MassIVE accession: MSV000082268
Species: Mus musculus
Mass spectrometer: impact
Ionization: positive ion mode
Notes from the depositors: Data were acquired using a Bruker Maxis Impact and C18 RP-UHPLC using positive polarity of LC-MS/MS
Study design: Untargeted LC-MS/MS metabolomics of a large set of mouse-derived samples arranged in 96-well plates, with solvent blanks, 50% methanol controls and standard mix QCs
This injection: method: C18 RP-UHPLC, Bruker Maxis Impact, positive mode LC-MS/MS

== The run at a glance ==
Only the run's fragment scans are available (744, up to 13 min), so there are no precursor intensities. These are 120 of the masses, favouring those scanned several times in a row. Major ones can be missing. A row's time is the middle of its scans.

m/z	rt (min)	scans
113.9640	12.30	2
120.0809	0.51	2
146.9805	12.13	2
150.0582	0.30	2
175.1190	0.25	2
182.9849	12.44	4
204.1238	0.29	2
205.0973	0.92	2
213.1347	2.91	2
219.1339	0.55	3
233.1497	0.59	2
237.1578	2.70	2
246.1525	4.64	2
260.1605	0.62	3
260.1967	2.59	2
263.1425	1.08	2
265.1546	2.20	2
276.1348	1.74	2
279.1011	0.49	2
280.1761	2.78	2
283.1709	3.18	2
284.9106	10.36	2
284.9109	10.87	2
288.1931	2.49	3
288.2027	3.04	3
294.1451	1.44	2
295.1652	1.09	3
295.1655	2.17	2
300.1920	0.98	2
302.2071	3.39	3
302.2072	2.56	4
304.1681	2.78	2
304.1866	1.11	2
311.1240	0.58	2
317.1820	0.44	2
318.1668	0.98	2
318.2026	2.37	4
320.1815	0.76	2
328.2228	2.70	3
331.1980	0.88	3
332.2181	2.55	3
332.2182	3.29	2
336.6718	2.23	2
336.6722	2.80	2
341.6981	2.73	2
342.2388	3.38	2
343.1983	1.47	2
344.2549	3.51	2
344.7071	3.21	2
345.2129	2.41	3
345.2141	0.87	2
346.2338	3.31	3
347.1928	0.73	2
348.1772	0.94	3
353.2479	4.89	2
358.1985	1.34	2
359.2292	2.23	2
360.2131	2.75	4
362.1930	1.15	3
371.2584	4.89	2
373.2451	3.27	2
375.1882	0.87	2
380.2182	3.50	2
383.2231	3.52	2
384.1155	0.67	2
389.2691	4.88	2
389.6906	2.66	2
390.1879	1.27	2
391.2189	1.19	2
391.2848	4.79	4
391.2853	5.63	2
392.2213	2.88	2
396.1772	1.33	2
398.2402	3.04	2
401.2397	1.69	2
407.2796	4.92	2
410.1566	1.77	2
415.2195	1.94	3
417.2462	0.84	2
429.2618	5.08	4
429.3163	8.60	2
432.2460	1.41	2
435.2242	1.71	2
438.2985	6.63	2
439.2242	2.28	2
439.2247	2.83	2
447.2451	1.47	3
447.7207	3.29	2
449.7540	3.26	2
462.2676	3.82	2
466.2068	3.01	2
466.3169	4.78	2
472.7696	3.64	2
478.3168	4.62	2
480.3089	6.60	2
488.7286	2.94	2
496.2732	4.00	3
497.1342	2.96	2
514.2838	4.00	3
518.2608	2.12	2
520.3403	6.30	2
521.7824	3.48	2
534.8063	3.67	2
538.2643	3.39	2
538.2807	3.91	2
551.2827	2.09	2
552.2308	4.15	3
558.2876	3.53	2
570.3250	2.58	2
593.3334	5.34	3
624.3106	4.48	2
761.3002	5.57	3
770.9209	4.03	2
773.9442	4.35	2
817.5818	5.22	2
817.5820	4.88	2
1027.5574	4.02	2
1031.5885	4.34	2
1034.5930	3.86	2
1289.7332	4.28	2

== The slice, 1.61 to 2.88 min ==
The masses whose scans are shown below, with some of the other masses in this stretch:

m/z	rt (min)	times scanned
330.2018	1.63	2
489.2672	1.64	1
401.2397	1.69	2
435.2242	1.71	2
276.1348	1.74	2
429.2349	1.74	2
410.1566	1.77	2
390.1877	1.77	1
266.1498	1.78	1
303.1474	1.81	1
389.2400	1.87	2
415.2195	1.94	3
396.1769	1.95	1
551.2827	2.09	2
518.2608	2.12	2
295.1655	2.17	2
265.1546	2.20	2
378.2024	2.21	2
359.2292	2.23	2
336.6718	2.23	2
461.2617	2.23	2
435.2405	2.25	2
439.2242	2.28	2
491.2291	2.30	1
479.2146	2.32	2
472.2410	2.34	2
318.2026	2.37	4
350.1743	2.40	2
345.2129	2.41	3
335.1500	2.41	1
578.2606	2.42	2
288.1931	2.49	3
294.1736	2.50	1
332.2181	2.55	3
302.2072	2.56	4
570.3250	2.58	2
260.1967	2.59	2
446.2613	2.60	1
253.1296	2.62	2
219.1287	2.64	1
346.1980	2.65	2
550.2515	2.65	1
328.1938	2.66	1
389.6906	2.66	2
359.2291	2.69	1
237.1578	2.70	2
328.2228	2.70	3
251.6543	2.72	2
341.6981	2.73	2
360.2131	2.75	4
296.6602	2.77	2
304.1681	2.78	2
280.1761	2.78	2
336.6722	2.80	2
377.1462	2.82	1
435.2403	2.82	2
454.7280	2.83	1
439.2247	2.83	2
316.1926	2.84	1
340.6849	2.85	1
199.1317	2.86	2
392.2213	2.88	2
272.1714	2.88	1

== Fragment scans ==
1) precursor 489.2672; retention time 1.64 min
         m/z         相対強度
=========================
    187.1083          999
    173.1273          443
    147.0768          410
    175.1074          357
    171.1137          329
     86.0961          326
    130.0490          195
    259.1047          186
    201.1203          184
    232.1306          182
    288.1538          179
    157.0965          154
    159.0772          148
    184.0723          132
Small ions: 147.0768 C5H11N2O3+, 86.0961 C5H12N+. No confident formula. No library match.

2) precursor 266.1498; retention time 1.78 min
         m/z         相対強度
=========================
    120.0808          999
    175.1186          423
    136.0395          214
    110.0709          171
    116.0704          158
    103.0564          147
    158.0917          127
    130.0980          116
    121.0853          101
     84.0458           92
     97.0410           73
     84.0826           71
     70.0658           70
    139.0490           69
Ion formula probably C13H20N3O3+. Likely class: Carboxylic acids and derivatives.
Peak assignments: m/z 70.0658 C4H8N+; m/z 110.0709 C5H8N3+; m/z 116.0704 C5H10NO2+; m/z 130.0980 C5H12N3O+; m/z 136.0395 C7H6NO2+; m/z 158.0917 C6H12N3O2+

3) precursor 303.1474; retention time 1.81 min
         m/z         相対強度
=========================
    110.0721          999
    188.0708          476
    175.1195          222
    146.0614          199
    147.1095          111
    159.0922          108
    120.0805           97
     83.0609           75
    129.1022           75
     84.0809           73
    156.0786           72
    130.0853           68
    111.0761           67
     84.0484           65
Small ions: 159.0922 C10H11N2+, 84.0809 C5H10N+, 83.0609 C4H7N2+. Candidate ion formulas, none certain: C13H24N2O4P+, score 0.13. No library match.

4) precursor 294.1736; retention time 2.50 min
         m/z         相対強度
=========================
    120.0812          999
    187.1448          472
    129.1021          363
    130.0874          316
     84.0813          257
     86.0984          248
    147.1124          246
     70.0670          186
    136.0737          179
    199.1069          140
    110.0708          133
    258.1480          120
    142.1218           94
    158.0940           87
Small ions: 110.0708 C5H8N3+, 84.0813 C5H10N+. No confident formula. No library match.

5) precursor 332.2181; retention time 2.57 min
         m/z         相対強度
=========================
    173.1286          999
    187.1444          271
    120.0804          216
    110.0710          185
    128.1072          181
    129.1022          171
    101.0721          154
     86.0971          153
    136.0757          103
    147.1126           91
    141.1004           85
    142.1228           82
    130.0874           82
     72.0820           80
C15H30N3O5+; most likely C15H29N3O5 as [M+H]+. No structure assigned.
Possible structures for C15H29N3O5 [M+H]+ (probability): 0.19 Thr-Val-Ile, CCC(C)C(NC(=O)C(NC(=O)C(N)C(C)O)C(C)C)C(=O)O; 0.17 Thr-Val-Leu, CC(C)CC(NC(=O)C(NC(=O)C(N)C(C)O)C(C)C)C(=O)O; 0.64 something else
Peak assignments: m/z 86.0971 C5H12N+; m/z 110.0710 C5H8N3+; m/z 128.1072 C7H14NO+; m/z 136.0757 C8H10NO+; m/z 142.1228 C8H16NO+; m/z 147.1126 C6H15N2O2+; m/z 173.1286 C8H17N2O2+; m/z 187.1444 C9H19N2O2+

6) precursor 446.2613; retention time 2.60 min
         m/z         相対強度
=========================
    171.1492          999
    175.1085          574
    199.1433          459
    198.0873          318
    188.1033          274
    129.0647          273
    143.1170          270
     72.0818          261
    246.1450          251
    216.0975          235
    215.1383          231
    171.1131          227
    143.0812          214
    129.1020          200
Ion formula probably C19H36N5O7+.
Peak assignments: m/z 143.0812 C6H11N2O2+; m/z 171.1131 C8H15N2O2+; m/z 171.1492 C9H19N2O+; m/z 175.1085 C7H15N2O3+; m/z 188.1033 C7H14N3O3+; m/z 198.0873 C8H12N3O3+; m/z 199.1433 C10H19N2O2+; m/z 215.1383 C10H19N2O3+; m/z 216.0975 C8H14N3O4+; m/z 246.1450 C10H20N3O4+

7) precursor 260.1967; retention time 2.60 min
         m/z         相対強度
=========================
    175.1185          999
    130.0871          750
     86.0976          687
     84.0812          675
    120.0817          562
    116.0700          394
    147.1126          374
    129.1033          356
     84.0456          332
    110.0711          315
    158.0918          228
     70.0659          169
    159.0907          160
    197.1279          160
Ion formula probably C12H26N3O3+. A better scan would help confirm this.
Peak assignments: m/z 70.0659 C4H8N+; m/z 84.0812 C5H10N+; m/z 110.0711 C5H8N3+; m/z 116.0700 C5H10NO2+; m/z 130.0871 C6H12NO2+; m/z 147.1126 C6H15N2O2+; m/z 158.0918 C6H12N3O2+; m/z 197.1279 C10H17N2O2+

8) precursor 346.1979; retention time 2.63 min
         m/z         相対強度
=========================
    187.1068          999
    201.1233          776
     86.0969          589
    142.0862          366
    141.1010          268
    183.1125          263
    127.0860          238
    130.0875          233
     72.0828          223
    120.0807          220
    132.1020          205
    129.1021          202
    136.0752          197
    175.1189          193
[M+H]+ of C15H27N3O6; a weak lead is Leu-Asp-Val, CC(C)CC(N)C(=O)NC(CC(=O)O)C(=O)NC(C(=O)O)C(C)C or something close to it.
Peak assignments: m/z 86.0969 C5H12N+; m/z 127.0860 C6H11N2O+; m/z 132.1020 C6H14NO2+; m/z 136.0752 C8H10NO+; m/z 142.0862 C7H12NO2+; m/z 183.1125 C9H15N2O2+; m/z 187.1068 C8H15N2O3+; m/z 201.1233 C9H17N2O3+

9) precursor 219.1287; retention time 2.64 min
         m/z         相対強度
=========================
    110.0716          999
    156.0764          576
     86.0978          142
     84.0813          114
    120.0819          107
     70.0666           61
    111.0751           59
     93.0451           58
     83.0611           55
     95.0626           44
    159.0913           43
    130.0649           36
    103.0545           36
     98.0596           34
Small ions: 84.0813 C5H10N+. No confident formula. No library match.

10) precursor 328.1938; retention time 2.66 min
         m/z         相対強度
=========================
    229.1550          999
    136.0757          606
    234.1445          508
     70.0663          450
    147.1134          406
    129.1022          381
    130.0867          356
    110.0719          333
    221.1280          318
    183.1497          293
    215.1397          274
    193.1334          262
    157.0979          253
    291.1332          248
Ion formula probably C17H30NO3S+. This spectrum alone may not be enough to confirm it. Much of the strong signal is not assigned to this ion.

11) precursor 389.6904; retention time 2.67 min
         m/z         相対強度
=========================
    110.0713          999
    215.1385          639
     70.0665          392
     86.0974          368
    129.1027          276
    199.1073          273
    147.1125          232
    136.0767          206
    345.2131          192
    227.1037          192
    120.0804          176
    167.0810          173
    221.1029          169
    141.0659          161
Small ions: 147.1125 C6H15N2O2+, 141.0659 C6H9N2O2+, 110.0713 C5H8N3+. No confident formula. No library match.

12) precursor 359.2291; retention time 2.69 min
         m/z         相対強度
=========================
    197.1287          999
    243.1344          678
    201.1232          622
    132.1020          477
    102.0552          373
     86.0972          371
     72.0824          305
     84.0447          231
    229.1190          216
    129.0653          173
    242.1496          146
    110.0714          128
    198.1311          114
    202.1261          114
C16H31N4O5+; most likely C16H30N4O5 as [M+H]+. No structure assigned. A better scan would help confirm this.
Peak assignments: m/z 84.0447 C4H6NO+; m/z 86.0972 C5H12N+; m/z 102.0552 C4H8NO2+; m/z 110.0714 C5H8N3+; m/z 129.0653 C5H9N2O2+; m/z 132.1020 C6H14NO2+; m/z 197.1287 C10H17N2O2+; m/z 201.1232 C9H17N2O3+; m/z 229.1190 C10H17N2O4+; m/z 242.1496 C11H20N3O3+; m/z 243.1344 C11H19N2O4+

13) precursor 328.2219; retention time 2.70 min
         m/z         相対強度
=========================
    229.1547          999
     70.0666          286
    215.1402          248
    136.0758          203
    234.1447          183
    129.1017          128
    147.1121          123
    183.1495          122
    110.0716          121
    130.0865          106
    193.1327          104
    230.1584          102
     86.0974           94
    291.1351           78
[M+H]+ of C16H29N3O4; a weak lead is CCC(C)C(NC(=O)C1CCCN1C(=O)C(N)C(C)C)C(=O)O or something close to it.
Possible structures for C16H29N3O4 [M+H]+ (probability): 0.32 CCC(C)C(NC(=O)C1CCCN1C(=O)C(N)C(C)C)C(=O)O; 0.21 Diprotin B, CC(C)CC(NC(=O)C1CCCN1C(=O)C(N)C(C)C)C(=O)O; 0.04 Ile-Pro-Val, CCC(C)C(N)C(=O)N1CCCC1C(=O)NC(C(=O)O)C(C)C; 0.43 something else
Peak assignments: m/z 86.0974 C5H12N+; m/z 110.0716 C5H8N3+; m/z 130.0865 C6H12NO2+; m/z 136.0758 C8H10NO+; m/z 147.1121 C6H15N2O2+; m/z 183.1495 C10H19N2O+; m/z 193.1327 C11H17N2O+; m/z 229.1547 C11H21N2O3+; m/z 234.1447 C9H20N3O4+

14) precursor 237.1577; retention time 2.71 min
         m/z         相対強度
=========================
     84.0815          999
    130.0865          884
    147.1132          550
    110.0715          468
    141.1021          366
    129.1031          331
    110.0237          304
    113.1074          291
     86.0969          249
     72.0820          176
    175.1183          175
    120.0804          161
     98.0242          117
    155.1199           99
Small ions: 147.1132 C6H15N2O2+, 141.1021 C7H13N2O+, 130.0865 C6H12NO2+, 113.1074 C6H13N2+, 86.0969 C5H12N+. No confident formula. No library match.

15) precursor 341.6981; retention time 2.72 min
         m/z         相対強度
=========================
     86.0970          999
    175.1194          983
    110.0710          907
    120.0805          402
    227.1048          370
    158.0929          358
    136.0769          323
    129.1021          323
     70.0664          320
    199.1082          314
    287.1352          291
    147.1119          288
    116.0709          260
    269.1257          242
Small ions: 116.0709 C5H10NO2+, 110.0710 C5H8N3+, 86.0970 C5H12N+. No confident formula. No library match.

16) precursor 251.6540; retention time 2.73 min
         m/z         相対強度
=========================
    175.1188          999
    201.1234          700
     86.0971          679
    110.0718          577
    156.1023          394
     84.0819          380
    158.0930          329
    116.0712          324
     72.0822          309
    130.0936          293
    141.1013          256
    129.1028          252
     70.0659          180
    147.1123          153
No confident formula. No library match.

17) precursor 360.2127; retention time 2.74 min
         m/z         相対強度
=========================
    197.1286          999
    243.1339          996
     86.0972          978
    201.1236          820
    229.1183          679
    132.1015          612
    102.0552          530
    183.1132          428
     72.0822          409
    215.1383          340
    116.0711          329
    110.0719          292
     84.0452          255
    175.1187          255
C16H30N3O6+; most likely C16H29N3O6 as [M+H]+. No structure assigned.
Possible structures for C16H29N3O6 [M+H]+ (probability): 0.11 Val-Glu-Leu, CC(C)CC(NC(=O)C(CCC(=O)O)NC(=O)C(N)C(C)C)C(=O)O; 0.06 Glu-Leu-Val, CC(C)CC(NC(=O)C(N)CCC(=O)O)C(=O)NC(C(=O)O)C(C)C; 0.06 Val-Glu-Ile, CCC(C)C(NC(=O)C(CCC(=O)O)NC(=O)C(N)C(C)C)C(=O)O; 0.04 Glu-Val-Leu, CC(C)CC(NC(=O)C(NC(=O)C(N)CCC(=O)O)C(C)C)C(=O)O; 0.03 Glu-Ile-Val, CCC(C)C(NC(=O)C(N)CCC(=O)O)C(=O)NC(C(=O)O)C(C)C; 0.70 something else
Peak assignments: m/z 84.0452 C4H6NO+; m/z 86.0972 C5H12N+; m/z 102.0552 C4H8NO2+; m/z 110.0719 C5H8N3+; m/z 116.0711 C5H10NO2+; m/z 132.1015 C6H14NO2+; m/z 183.1132 C9H15N2O2+; m/z 197.1286 C10H17N2O2+; m/z 201.1236 C9H17N2O3+; m/z 215.1383 C10H19N2O3+; m/z 229.1183 C10H17N2O4+; m/z 243.1339 C11H19N2O4+

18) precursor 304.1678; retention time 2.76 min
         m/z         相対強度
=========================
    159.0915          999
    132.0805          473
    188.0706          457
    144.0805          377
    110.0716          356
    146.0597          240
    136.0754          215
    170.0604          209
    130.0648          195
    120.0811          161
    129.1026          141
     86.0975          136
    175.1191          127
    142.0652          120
Small ions: 144.0805 C10H10N+, 142.0652 C10H8N+, 136.0754 C8H10NO+, 132.0805 C9H10N+, 130.0648 C9H8N+, 110.0716 C5H8N3+. No confident formula. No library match.

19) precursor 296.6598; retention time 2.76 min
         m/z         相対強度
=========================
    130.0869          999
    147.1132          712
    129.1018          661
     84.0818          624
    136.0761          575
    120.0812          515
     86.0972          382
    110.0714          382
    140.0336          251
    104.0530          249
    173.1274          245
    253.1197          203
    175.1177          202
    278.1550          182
No confident formula. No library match.

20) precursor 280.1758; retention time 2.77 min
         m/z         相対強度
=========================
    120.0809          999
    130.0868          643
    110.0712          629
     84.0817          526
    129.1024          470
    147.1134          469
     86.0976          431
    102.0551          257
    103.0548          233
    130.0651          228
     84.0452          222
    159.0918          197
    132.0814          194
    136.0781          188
Small ions: 159.0918 C10H11N2+, 147.1134 C6H15N2O2+, 130.0868 C6H12NO2+, 110.0712 C5H8N3+, 102.0551 C4H8NO2+. No confident formula. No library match.

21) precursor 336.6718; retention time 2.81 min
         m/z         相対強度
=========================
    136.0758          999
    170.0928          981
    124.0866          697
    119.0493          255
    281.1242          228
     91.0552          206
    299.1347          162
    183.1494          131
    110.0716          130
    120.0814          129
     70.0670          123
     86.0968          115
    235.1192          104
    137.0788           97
Small ions: 136.0758 C8H10NO+, 124.0866 C6H10N3+, 110.0716 C5H8N3+, 86.0968 C5H12N+. No confident formula. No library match.

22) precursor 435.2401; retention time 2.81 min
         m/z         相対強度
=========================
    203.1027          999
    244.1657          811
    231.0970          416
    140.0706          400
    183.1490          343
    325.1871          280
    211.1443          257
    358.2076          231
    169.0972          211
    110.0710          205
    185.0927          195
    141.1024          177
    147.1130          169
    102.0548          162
Likely magnesium adduct ion: MgC15H38N3O8Na+.

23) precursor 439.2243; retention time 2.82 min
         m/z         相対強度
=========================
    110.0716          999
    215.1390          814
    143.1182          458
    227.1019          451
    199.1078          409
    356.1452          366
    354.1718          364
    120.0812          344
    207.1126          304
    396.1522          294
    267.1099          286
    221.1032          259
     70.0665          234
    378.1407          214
Small ions: 143.1182 C7H15N2O+, 110.0716 C5H8N3+. No confident formula. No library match.

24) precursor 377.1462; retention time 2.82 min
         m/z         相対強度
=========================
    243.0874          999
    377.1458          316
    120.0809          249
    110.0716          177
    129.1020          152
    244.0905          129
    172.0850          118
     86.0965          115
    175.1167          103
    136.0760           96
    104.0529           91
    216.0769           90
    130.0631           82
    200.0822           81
Tentatively Riboflavin, Cc1cc2nc3c(=O)[nH]c(=O)nc-3n(CC(O)C(O)C(O)CO)c2cc1C (C17H20N4O6, [M+H]+). Likely class: Pteridines and derivatives.
Possible structures for C17H20N4O6 [M+H]+ (probability): 0.60 Riboflavin, Cc1cc2nc3c(=O)[nH]c(=O)nc-3n(CC(O)C(O)C(O)CO)c2cc1C; 0.09 Cc1cc2nc3[nH]c(=O)n(CC(O)C(O)C(O)CO)c(=O)c3nc2cc1C; 0.08 Cc1cc2nc(-c3nnco3)c(=O)n(CC(O)C(O)C(O)CO)c2cc1C; 0.06 Cc1cccc2c1nc1c(=O)n(C)c(=O)nc-1n2CC(O)C(O)C(O)CO; 0.17 something else
Peak assignments: m/z 86.0965 C5H12N+; m/z 110.0716 C5H8N3+; m/z 136.0760 C8H10NO+; m/z 200.0822 C11H10N3O+; m/z 216.0769 C11H10N3O2+; m/z 243.0874 C12H11N4O2+; m/z 377.1458 C17H21N4O6+ (precursor)

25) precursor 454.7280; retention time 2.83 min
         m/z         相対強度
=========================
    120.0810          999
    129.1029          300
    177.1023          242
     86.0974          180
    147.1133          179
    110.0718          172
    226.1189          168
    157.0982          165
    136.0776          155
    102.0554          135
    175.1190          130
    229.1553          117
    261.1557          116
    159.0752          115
Small ions: 147.1133 C6H15N2O2+, 102.0554 C4H8NO2+. No confident formula. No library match.

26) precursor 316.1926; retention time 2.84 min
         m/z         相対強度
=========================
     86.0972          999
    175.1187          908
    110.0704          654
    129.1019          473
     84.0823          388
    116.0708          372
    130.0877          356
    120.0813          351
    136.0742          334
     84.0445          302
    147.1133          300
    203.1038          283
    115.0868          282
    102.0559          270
Small ions: 116.0708 C5H10NO2+, 115.0868 C5H11N2O+, 84.0445 C4H6NO+. No confident formula. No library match.

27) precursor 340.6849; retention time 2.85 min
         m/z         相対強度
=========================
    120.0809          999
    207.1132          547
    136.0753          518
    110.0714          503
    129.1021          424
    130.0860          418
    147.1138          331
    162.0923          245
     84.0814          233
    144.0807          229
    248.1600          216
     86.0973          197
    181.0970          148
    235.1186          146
Small ions: 136.0753 C8H10NO+, 130.0860 C6H12NO2+, 110.0714 C5H8N3+, 84.0814 C5H10N+. No confident formula. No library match.

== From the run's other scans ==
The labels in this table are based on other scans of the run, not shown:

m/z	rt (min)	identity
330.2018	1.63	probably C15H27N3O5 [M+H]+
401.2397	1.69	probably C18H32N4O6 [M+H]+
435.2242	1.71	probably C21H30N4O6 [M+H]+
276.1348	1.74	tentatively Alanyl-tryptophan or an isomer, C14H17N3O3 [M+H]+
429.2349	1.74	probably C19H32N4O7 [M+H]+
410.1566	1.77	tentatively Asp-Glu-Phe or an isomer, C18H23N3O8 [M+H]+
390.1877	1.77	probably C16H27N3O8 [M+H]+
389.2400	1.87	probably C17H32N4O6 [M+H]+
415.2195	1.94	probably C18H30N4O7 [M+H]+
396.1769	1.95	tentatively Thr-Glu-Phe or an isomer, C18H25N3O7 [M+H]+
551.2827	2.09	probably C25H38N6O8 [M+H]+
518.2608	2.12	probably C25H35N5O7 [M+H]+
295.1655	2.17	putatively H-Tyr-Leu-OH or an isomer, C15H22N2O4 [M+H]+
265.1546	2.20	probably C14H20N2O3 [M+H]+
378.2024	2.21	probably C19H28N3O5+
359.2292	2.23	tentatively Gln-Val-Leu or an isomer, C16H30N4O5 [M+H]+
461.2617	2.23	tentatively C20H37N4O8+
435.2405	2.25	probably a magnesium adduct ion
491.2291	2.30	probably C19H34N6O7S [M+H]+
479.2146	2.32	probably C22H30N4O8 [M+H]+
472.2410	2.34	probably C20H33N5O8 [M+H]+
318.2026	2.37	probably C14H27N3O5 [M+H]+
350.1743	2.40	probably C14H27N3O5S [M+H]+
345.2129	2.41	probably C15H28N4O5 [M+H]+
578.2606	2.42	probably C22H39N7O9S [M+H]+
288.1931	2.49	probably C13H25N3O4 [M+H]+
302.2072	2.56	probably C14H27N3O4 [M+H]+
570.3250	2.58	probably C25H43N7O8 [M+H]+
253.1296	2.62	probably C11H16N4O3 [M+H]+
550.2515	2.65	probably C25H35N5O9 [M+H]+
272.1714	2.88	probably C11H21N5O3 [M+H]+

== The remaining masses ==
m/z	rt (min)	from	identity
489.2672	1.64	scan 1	unknown
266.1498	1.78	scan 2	tentatively C13H20N3O3+
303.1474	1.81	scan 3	unknown
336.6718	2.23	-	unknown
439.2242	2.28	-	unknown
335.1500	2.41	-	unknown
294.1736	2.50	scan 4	unknown
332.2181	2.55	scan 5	probably C15H29N3O5 [M+H]+
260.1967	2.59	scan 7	tentatively C12H26N3O3+
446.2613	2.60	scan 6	tentatively C19H36N5O7+
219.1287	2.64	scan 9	unknown
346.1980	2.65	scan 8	tentatively Leu-Asp-Val or an isomer, C15H27N3O6 [M+H]+
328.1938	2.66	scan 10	tentatively C17H30NO3S+ (the spectrum may be mixed)
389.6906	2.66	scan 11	unknown
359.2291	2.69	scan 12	probably C16H30N4O5 [M+H]+
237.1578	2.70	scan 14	unknown
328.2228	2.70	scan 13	tentatively CCC(C)C(NC(=O)C1CCCN1C(=O)C(N)C(C)C)C(=O)O or an isomer, C16H29N3O4 [M+H]+
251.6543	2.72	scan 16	unknown
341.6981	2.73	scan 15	unknown
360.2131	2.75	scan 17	probably C16H29N3O6 [M+H]+
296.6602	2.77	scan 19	unknown
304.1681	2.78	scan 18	unknown
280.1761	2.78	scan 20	unknown
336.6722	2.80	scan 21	unknown
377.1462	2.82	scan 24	tentatively Riboflavin, C17H20N4O6 [M+H]+
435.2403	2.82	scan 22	probably a magnesium adduct ion
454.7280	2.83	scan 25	unknown
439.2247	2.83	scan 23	unknown
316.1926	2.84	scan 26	unknown
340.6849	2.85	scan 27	unknown
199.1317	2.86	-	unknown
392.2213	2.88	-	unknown